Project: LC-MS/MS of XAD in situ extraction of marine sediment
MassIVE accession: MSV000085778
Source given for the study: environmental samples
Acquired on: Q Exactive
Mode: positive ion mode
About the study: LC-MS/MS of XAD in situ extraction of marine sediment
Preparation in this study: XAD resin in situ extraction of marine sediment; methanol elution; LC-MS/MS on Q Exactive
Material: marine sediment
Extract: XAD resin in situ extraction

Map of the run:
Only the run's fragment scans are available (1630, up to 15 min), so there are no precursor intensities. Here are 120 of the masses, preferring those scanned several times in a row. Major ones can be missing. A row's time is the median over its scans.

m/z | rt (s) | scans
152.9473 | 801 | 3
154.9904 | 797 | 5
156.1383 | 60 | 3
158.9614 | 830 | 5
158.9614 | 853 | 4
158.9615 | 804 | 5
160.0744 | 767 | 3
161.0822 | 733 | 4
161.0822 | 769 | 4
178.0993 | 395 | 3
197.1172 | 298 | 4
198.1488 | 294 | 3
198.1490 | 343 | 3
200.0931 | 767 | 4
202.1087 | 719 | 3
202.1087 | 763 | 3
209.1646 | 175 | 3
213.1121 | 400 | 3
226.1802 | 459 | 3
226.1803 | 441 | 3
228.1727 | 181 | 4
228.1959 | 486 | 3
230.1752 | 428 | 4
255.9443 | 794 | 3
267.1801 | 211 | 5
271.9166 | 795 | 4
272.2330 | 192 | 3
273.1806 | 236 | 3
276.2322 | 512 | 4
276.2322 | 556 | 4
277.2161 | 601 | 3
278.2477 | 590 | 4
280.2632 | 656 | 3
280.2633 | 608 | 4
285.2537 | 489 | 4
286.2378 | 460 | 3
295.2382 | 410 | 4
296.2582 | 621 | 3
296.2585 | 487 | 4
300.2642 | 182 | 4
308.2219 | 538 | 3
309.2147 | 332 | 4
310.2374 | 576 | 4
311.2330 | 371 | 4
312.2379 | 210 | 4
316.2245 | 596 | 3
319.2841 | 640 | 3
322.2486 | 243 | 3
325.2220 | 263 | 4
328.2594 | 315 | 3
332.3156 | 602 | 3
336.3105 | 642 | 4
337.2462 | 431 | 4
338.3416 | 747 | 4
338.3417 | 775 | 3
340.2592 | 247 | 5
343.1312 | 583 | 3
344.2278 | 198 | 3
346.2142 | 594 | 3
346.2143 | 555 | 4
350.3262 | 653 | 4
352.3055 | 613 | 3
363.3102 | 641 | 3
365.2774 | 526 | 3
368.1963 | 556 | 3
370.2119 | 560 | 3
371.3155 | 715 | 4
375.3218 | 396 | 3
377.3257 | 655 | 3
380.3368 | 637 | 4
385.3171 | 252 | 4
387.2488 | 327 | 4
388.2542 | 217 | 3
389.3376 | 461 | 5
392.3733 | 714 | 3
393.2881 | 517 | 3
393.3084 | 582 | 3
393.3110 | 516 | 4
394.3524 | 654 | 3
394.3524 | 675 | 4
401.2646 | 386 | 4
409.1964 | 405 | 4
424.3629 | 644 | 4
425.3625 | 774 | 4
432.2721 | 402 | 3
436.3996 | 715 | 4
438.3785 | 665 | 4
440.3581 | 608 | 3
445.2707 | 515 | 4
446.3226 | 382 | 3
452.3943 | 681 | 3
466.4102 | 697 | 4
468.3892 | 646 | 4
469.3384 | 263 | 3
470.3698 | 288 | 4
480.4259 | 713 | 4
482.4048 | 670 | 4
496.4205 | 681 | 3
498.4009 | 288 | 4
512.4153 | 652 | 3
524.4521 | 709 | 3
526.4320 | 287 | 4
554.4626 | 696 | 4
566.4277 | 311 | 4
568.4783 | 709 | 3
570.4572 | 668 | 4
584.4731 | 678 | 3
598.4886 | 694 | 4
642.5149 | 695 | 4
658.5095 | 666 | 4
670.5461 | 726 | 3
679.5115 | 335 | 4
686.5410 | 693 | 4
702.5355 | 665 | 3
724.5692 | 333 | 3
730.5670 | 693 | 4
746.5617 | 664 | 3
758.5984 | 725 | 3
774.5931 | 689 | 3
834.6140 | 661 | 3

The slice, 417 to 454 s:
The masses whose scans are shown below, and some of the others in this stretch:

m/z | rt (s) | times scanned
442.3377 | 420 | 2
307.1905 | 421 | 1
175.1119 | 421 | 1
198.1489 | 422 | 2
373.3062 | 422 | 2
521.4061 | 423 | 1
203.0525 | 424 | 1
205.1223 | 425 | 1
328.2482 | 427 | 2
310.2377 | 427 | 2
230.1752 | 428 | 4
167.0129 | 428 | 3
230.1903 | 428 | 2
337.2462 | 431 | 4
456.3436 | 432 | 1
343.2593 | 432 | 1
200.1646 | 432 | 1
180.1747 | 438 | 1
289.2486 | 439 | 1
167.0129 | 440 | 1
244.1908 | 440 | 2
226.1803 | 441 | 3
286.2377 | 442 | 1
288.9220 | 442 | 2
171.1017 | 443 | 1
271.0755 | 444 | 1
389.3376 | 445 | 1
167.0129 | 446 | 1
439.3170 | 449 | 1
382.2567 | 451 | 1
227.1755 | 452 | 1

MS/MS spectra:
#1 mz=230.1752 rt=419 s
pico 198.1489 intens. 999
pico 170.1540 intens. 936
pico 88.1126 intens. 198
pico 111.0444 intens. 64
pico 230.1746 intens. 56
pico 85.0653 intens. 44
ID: C12H24NO3+; most likely C12H23NO3 as [M+H]+. No structure assigned. (p = 1.00). Likely class: Fatty Acyls.
Annotated peaks: 230.1746 = precursor; 198.1489 = C11H20NO2+ loss of CH4O; 170.1540 = C10H20NO+ loss of C2H4O2; 111.0444 = C6H7O2+; 88.1126 = C5H14N+; 85.0653 = C5H9O+

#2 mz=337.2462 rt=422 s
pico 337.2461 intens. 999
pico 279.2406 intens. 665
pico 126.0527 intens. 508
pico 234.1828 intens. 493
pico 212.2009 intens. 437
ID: [M+Na]+ of C17H34N2O3, probably 2-[3-(decanoylamino)propyl-dimethylazaniumyl]acetate, CCCCCCCCCC(=O)NCCC[N+](C)(C)CC(=O)[O-]. (p = 0.72).
Annotated peaks: 337.2461 = precursor; 279.2406 = C15H32N2NaO+ loss of C2H2O2; 234.1828 = C13H25NNaO+; 212.2009 = C13H26NO+; 126.0527 = C4H9NNaO2+
Chance of each structure for C17H34N2O3 [M+Na]+: 2-[3-(decanoylamino)propyl-dimethylazaniumyl]acetate, CCCCCCCCCC(=O)NCCC[N+](C)(C)CC(=O)[O-] 72%; not listed 28%

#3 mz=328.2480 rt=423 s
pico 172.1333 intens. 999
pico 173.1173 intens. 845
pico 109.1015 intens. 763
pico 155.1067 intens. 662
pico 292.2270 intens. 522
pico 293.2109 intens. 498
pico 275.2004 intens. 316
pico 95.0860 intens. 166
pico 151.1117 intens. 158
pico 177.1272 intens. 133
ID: Composition C18H34NO4+; not identified further. (p = 1.00).
Annotated peaks: 293.2109 = C18H29O3+ loss of H2O + NH3; 292.2270 = C18H30NO2+ loss of 2 H2O; 275.2004 = C18H27O2+ loss of 2 H2O + NH3; 177.1272 = C12H17O+; 173.1173 = C9H17O3+; 172.1333 = C9H18NO2+; 155.1067 = C9H15O2+; 151.1117 = C10H15O+; 109.1015 = C8H13+; 95.0860 = C7H11+

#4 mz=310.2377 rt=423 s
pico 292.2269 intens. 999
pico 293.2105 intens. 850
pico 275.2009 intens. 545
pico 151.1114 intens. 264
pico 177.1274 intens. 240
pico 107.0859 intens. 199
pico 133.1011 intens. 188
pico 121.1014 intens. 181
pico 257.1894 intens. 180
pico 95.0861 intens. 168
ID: Composition C18H32NO3+; not identified further. (p = 1.00).
Annotated peaks: 292.2269 = C18H30NO2+ loss of H2O; 275.2009 = C18H27O2+ loss of H2O + NH3; 177.1274 = C12H17O+; 151.1114 = C10H15O+; 133.1011 = C10H13+; 121.1014 = C9H13+; 107.0859 = C8H11+; 95.0861 = C7H11+

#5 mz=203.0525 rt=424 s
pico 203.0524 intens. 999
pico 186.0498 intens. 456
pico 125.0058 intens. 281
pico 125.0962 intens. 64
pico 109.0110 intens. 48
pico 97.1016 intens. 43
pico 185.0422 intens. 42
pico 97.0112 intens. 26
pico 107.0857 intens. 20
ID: Tentatively Diphenylsulfoxide, [O-][S+](c1ccccc1)c1ccccc1 (C12H10OS, [M+H]+). (p = 0.64). Likely class: Benzene and substituted derivatives.
Annotated peaks: 203.0524 = precursor; 186.0498 = C12H10S+•; 185.0422 = C12H9S+ loss of H2O; 125.0058 = C6H5OS+ loss of C6H6; 109.0110 = C6H5S+ loss of C6H6O; 97.0112 = C5H5S+
Chance of each structure for C12H10OS [M+H]+: Diphenylsulfoxide, [O-][S+](c1ccccc1)c1ccccc1 64%; not listed 36%

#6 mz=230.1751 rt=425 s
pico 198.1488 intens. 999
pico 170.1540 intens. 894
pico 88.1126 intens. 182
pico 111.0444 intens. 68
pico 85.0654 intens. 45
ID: C12H24NO3+; most likely C12H23NO3 as [M+H]+. No structure assigned. (p = 1.00). Likely class: Fatty Acyls.
Annotated peaks: 198.1488 = C11H20NO2+ loss of CH4O; 170.1540 = C10H20NO+ loss of C2H4O2; 111.0444 = C6H7O2+; 88.1126 = C5H14N+; 85.0654 = C5H9O+

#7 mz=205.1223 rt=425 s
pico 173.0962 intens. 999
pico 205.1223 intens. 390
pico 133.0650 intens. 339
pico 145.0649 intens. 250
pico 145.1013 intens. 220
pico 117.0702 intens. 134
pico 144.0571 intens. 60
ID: Composition C13H17O2+; not identified further. (p = 0.98).
Annotated peaks: 205.1223 = precursor; 173.0962 = C12H13O+ loss of CH4O; 145.1013 = C11H13+ loss of C2H4O2; 145.0649 = C10H9O+ loss of C3H8O; 133.0650 = C9H9O+ loss of C4H8O; 117.0702 = C9H9+ loss of C4H8O2

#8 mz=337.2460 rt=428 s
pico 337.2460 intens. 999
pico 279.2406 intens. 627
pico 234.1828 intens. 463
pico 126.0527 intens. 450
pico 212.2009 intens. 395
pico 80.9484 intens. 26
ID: [M+Na]+ of C17H34N2O3, probably 2-[3-(decanoylamino)propyl-dimethylazaniumyl]acetate, CCCCCCCCCC(=O)NCCC[N+](C)(C)CC(=O)[O-]. (p = 0.72).
Annotated peaks: 337.2460 = precursor; 279.2406 = C15H32N2NaO+ loss of C2H2O2; 234.1828 = C13H25NNaO+; 212.2009 = C13H26NO+; 126.0527 = C4H9NNaO2+
Chance of each structure for C17H34N2O3 [M+Na]+: 2-[3-(decanoylamino)propyl-dimethylazaniumyl]acetate, CCCCCCCCCC(=O)NCCC[N+](C)(C)CC(=O)[O-] 72%; not listed 28%

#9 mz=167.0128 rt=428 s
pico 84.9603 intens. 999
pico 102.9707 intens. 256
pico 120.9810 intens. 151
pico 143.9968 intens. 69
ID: Reads as inorganic or metal-containing ion. (p = 0.80)

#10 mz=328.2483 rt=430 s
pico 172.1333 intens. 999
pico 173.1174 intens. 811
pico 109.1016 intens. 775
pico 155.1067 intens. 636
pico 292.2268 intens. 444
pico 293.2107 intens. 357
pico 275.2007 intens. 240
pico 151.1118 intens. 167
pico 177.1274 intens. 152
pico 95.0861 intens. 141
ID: Composition C18H34NO4+; not identified further. (p = 1.00).
Annotated peaks: 292.2268 = C18H30NO2+ loss of 2 H2O; 275.2007 = C18H27O2+ loss of 2 H2O + NH3; 177.1274 = C12H17O+; 173.1174 = C9H17O3+; 172.1333 = C9H18NO2+; 155.1067 = C9H15O2+; 151.1118 = C10H15O+; 109.1016 = C8H13+; 95.0861 = C7H11+

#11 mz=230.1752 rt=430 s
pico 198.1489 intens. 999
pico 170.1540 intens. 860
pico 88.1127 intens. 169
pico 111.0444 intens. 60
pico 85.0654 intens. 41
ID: C12H24NO3+; most likely C12H23NO3 as [M+H]+. No structure assigned. (p = 1.00). Likely class: Fatty Acyls.
Annotated peaks: 198.1489 = C11H20NO2+ loss of CH4O; 170.1540 = C10H20NO+ loss of C2H4O2; 111.0444 = C6H7O2+; 88.1127 = C5H14N+; 85.0654 = C5H9O+

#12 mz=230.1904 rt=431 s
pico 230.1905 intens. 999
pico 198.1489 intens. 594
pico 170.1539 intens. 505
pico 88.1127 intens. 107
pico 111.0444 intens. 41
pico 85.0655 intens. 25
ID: Fragments with one fitting formula: 88.1127 C5H14N+. Formula: undetermined. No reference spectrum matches.

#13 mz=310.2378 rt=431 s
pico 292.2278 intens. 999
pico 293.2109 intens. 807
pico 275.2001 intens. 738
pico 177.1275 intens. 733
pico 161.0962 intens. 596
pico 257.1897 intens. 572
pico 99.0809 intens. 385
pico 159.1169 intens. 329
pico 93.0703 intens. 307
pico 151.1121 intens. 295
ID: Composition C18H32NO3+; not identified further. (p = 1.00).
Annotated peaks: 293.2109 = C18H29O3+ loss of NH3; 292.2278 = C18H30NO2+ loss of H2O; 257.1897 = C18H25O+ loss of 2 H2O + NH3; 177.1275 = C12H17O+; 161.0962 = C11H13O+; 159.1169 = C12H15+; 151.1121 = C10H15O+; 99.0809 = C6H11O+; 93.0703 = C7H9+

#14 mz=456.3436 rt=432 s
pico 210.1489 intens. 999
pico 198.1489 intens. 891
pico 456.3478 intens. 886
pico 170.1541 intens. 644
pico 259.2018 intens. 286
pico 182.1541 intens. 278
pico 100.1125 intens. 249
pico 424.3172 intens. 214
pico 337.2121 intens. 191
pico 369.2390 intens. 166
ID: Candidate ion formulas, none certain: C24H46N3O5+, score 0.88. If right, neutral C24H45N3O5, [M+H]+. Under C24H46N3O5+: assigned product ions: 424.3172 C23H42N3O4+, 369.2390 C19H33N2O5+, 259.2018 C13H27N2O3+, 210.1489 C12H20NO2+, 198.1489 C11H20NO2+, 182.1541 C11H20NO+, 170.1541 C10H20NO+, 100.1125 C6H14N+. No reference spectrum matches.

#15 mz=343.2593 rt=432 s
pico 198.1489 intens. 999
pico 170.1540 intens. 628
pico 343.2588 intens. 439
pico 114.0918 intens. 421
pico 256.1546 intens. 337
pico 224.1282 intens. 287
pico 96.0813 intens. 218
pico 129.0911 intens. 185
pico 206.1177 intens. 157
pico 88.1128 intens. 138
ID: C18H35N2O4+; most likely C18H34N2O4 as [M+H]+. No structure assigned. (p = 0.98).
Annotated peaks: 343.2588 = precursor; 256.1546 = C13H22NO4+ loss of C5H13N; 198.1489 = C11H20NO2+; 170.1540 = C10H20NO+; 129.0911 = C7H13O2+; 114.0918 = C6H12NO+; 96.0813 = C6H10N+; 88.1128 = C5H14N+
Chance of each structure for C18H34N2O4 [M+H]+: CCCCCNC(=O)CCCCC(=O)NCCCCCC(=O)OC (in silico) 18%; not listed 82%

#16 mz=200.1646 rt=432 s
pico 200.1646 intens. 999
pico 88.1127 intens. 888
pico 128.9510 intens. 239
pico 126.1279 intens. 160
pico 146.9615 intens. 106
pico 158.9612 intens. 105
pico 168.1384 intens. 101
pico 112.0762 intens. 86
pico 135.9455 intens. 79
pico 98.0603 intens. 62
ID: Precursor loses CH4O to 168.1384. Fragments with one fitting formula: 168.1384 C10H18NO+, 126.1279 C8H16N+, 112.0762 C6H10NO+, 98.0603 C5H8NO+, 88.1127 C5H14N+. Candidate ion formulas, none certain: C11H22NO2+, score 0.49. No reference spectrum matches.

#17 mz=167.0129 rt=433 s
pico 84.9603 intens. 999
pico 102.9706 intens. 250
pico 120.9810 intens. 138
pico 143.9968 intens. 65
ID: Reads as inorganic or metal-containing ion. (p = 0.80)

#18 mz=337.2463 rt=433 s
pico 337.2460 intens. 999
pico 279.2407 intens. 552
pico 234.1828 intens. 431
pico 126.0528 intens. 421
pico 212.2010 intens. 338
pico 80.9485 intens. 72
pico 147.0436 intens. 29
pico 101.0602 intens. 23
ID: [M+Na]+ of C17H34N2O3, probably 2-[3-(decanoylamino)propyl-dimethylazaniumyl]acetate, CCCCCCCCCC(=O)NCCC[N+](C)(C)CC(=O)[O-]. (p = 0.71).
Annotated peaks: 337.2460 = precursor; 279.2407 = C15H32N2NaO+ loss of C2H2O2; 234.1828 = C13H25NNaO+; 212.2010 = C13H26NO+; 126.0528 = C4H9NNaO2+; 101.0602 = C5H9O2+
Chance of each structure for C17H34N2O3 [M+Na]+: 2-[3-(decanoylamino)propyl-dimethylazaniumyl]acetate, CCCCCCCCCC(=O)NCCC[N+](C)(C)CC(=O)[O-] 71%; not listed 29%

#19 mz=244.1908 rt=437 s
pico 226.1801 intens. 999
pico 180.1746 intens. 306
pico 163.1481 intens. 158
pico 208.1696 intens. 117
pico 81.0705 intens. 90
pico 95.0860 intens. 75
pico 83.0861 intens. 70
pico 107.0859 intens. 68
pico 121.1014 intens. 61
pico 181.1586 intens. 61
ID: C13H26NO3+; most likely C13H25NO3 as [M+H]+. No structure assigned. (p = 0.99).
Annotated peaks: 226.1801 = C13H24NO2+ loss of H2O; 208.1696 = C13H22NO+ loss of 2 H2O; 181.1586 = C12H21O+ loss of CH5NO2; 180.1746 = C12H22N+ loss of CH2O2 + H2O; 163.1481 = C12H19+; 121.1014 = C9H13+; 107.0859 = C8H11+; 95.0860 = C7H11+; 83.0861 = C6H11+; 81.0705 = C6H9+
Chance of each structure for C13H25NO3 [M+H]+: 13-amino-13-oxotridecanoic acid, NC(=O)CCCCCCCCCCCC(=O)O (in silico) 21%; not listed 79%

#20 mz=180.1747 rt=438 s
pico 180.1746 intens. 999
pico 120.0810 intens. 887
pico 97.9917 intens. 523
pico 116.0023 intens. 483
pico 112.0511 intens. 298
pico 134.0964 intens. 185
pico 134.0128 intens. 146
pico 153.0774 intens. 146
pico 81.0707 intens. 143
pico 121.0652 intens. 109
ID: Ion formula probably C12H22N+. Possibly formed in the source. Much of the strong signal is not assigned to this ion.

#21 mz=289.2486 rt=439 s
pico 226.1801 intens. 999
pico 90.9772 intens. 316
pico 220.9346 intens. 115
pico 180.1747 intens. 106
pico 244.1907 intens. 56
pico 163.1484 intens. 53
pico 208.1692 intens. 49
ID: Ion formula probably C15H33N2O3+. (p = 0.61).
Annotated peaks: 244.1907 = C13H26NO3+ loss of C2H7N; 226.1801 = C13H24NO2+; 208.1692 = C13H22NO+; 180.1747 = C12H22N+; 163.1484 = C12H19+

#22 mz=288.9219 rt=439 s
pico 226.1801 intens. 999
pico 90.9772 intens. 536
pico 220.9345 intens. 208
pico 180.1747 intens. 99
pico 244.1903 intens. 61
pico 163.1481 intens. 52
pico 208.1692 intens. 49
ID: Reads as inorganic or metal-containing ion. A better scan would help confirm this. (p = 0.78)

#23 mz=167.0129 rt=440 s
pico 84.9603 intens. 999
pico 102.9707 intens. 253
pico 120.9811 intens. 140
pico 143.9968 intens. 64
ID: Reads as inorganic or metal-containing ion. (p = 0.80)

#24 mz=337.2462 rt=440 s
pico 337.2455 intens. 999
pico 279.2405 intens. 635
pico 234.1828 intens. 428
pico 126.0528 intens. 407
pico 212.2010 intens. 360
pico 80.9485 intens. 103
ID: [M+Na]+ of C17H34N2O3, probably 2-[3-(decanoylamino)propyl-dimethylazaniumyl]acetate, CCCCCCCCCC(=O)NCCC[N+](C)(C)CC(=O)[O-]. (p = 0.72).
Annotated peaks: 337.2455 = precursor; 279.2405 = C15H32N2NaO+ loss of C2H2O2; 234.1828 = C13H25NNaO+; 212.2010 = C13H26NO+; 126.0528 = C4H9NNaO2+
Chance of each structure for C17H34N2O3 [M+Na]+: 2-[3-(decanoylamino)propyl-dimethylazaniumyl]acetate, CCCCCCCCCC(=O)NCCC[N+](C)(C)CC(=O)[O-] 72%; not listed 28%

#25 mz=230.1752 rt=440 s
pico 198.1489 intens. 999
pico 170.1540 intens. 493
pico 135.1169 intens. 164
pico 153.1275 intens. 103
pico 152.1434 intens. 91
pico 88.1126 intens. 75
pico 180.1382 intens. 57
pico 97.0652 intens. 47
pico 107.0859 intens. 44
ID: C12H24NO3+; most likely C12H23NO3 as [M+H]+. No structure assigned. (p = 0.98). Likely class: Fatty Acyls.
Annotated peaks: 198.1489 = C11H20NO2+ loss of CH4O; 180.1382 = C11H18NO+; 170.1540 = C10H20NO+ loss of C2H4O2; 153.1275 = C10H17O+ loss of C2H7NO2; 152.1434 = C10H18N+ loss of C2H6O3; 135.1169 = C10H15+; 107.0859 = C8H11+; 97.0652 = C6H9O+; 88.1126 = C5H14N+

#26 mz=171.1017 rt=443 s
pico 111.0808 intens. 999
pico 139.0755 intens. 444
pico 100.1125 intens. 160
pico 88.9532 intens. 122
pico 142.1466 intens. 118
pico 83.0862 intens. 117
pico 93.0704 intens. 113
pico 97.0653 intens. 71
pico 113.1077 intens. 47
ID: Composition C9H15O3+; not identified further. (p = 1.00).
Annotated peaks: 139.0755 = C8H11O2+ loss of CH4O; 111.0808 = C7H11O+ loss of C2H4O2; 97.0653 = C6H9O+ loss of C3H6O2; 93.0704 = C7H9+ loss of C2H6O3; 83.0862 = C6H11+ loss of C3H4O3

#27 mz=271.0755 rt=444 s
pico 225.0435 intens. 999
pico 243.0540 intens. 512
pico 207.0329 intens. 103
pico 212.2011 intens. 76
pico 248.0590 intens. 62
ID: Reads as siloxane background ion. (p = 0.95)

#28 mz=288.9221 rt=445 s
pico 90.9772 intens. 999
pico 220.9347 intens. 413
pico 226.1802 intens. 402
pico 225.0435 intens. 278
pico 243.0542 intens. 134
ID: Reads as inorganic or metal-containing ion. A better scan would help confirm this. (p = 0.78)

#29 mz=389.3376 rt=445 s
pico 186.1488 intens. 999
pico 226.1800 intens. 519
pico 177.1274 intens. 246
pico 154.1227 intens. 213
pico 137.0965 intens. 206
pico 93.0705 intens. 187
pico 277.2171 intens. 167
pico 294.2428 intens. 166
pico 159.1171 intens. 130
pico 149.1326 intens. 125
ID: Fragments with one fitting formula: 159.1171 C12H15+, 154.1227 C9H16NO+, 149.1326 C11H17+, 137.0965 C9H13O+, 93.0705 C7H9+. Candidate ion formulas, none certain: C21H45N2O4+, score 0.34. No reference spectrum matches.

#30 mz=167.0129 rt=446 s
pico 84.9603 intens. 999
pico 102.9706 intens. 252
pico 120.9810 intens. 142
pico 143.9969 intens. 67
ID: Reads as inorganic or metal-containing ion. (p = 0.80)

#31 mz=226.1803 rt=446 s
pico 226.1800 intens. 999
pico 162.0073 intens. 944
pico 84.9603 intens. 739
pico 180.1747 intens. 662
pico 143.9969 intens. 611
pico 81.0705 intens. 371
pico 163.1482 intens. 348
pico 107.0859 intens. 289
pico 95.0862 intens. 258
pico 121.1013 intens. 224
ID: Appears at about the same time as scan 19, and the two masses fit one molecule, C13H25NO3, as [M+H]+ there and [M+H-H2O]+ here. The ion is then C13H24NO2+.
Annotated peaks: 226.1800 = precursor; 180.1747 = C12H22N+ loss of CH2O2; 163.1482 = C12H19+ loss of CH5NO2; 121.1013 = C9H13+; 107.0859 = C8H11+; 95.0862 = C7H11+; 81.0705 = C6H9+

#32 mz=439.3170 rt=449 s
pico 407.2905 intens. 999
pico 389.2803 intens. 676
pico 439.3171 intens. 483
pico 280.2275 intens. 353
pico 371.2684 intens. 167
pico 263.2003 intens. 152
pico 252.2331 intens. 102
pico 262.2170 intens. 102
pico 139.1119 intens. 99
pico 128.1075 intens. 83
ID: C24H43N2O5+; most likely C24H42N2O5 as [M+H]+. No structure assigned. (p = 0.84).
Annotated peaks: 439.3171 = precursor; 407.2905 = C23H39N2O4+ loss of CH4O; 389.2803 = C23H37N2O3+; 280.2275 = C17H30NO2+; 263.2003 = C17H27O2+; 262.2170 = C17H28NO+; 252.2331 = C16H30NO+; 139.1119 = C9H15O+; 128.1075 = C7H14NO+

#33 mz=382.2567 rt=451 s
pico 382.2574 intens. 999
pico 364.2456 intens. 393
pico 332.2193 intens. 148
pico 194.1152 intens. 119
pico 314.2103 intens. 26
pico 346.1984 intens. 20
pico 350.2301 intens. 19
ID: Ion formula probably C19H37NNaO5+. (p = 0.73).
Annotated peaks: 382.2574 = precursor; 364.2456 = C19H35NNaO4+ loss of H2O; 350.2301 = C18H33NNaO4+ loss of CH4O; 194.1152 = C9H17NNaO2+

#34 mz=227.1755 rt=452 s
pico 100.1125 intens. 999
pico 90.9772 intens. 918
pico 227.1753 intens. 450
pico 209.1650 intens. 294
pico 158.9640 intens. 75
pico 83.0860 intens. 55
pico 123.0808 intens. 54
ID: Ion formula probably C12H23N2O2+. The call may need more than this one scan. (p = 0.61).
Annotated peaks: 227.1753 = precursor; 209.1650 = C12H21N2O+ loss of H2O; 123.0808 = C8H11O+; 100.1125 = C6H14N+; 83.0860 = C6H11+

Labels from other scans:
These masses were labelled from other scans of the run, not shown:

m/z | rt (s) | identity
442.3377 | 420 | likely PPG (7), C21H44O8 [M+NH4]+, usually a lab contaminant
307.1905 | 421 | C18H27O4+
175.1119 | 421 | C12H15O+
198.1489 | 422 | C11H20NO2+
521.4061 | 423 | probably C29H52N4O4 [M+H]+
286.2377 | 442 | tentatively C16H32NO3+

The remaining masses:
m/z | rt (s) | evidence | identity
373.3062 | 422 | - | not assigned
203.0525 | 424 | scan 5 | tentatively Diphenylsulfoxide, C12H10OS [M+H]+, usually a lab contaminant
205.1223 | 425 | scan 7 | C13H17O2+
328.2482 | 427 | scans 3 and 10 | C18H34NO4+
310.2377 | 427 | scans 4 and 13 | C18H32NO3+
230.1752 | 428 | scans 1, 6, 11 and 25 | probably C12H23NO3 [M+H]+
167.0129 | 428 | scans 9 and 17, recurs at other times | probably an inorganic or metal-containing ion (perhaps background, or a peak's tail)
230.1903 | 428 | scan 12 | not assigned
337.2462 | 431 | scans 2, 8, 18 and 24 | likely 2-[3-(decanoylamino)propyl-dimethylazaniumyl]acetate, C17H34N2O3 [M+Na]+, usually a lab contaminant
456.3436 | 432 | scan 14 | not assigned
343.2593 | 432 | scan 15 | probably C18H34N2O4 [M+H]+
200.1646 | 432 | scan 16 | not assigned
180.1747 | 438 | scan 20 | tentatively C12H22N+ (the spectrum may be mixed)
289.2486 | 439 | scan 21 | tentatively C15H33N2O3+
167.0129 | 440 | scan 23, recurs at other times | probably an inorganic or metal-containing ion (perhaps background, or a peak's tail)
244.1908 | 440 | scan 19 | probably C13H25NO3 [M+H]+
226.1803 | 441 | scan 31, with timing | probably [M+H-H2O]+ of the molecule that gives 244.1908 (C13H25NO3)
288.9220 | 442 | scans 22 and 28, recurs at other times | probably an inorganic or metal-containing ion (perhaps background, or a peak's tail)
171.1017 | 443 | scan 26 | C9H15O3+
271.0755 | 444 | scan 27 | probably a siloxane background ion
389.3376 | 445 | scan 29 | not assigned
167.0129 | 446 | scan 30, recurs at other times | probably an inorganic or metal-containing ion (perhaps background, or a peak's tail)
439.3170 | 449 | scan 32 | probably C24H42N2O5 [M+H]+
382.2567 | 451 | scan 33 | tentatively C19H37NNaO5+
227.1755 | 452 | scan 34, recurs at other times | tentatively C12H23N2O2+ (perhaps background, or a peak's tail)

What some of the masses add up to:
- At 440 s, 2 masses probably come from one molecule, C13H25NO3: 244.1908 [M+H]+ and 226.1803 [M+H-H2O]+.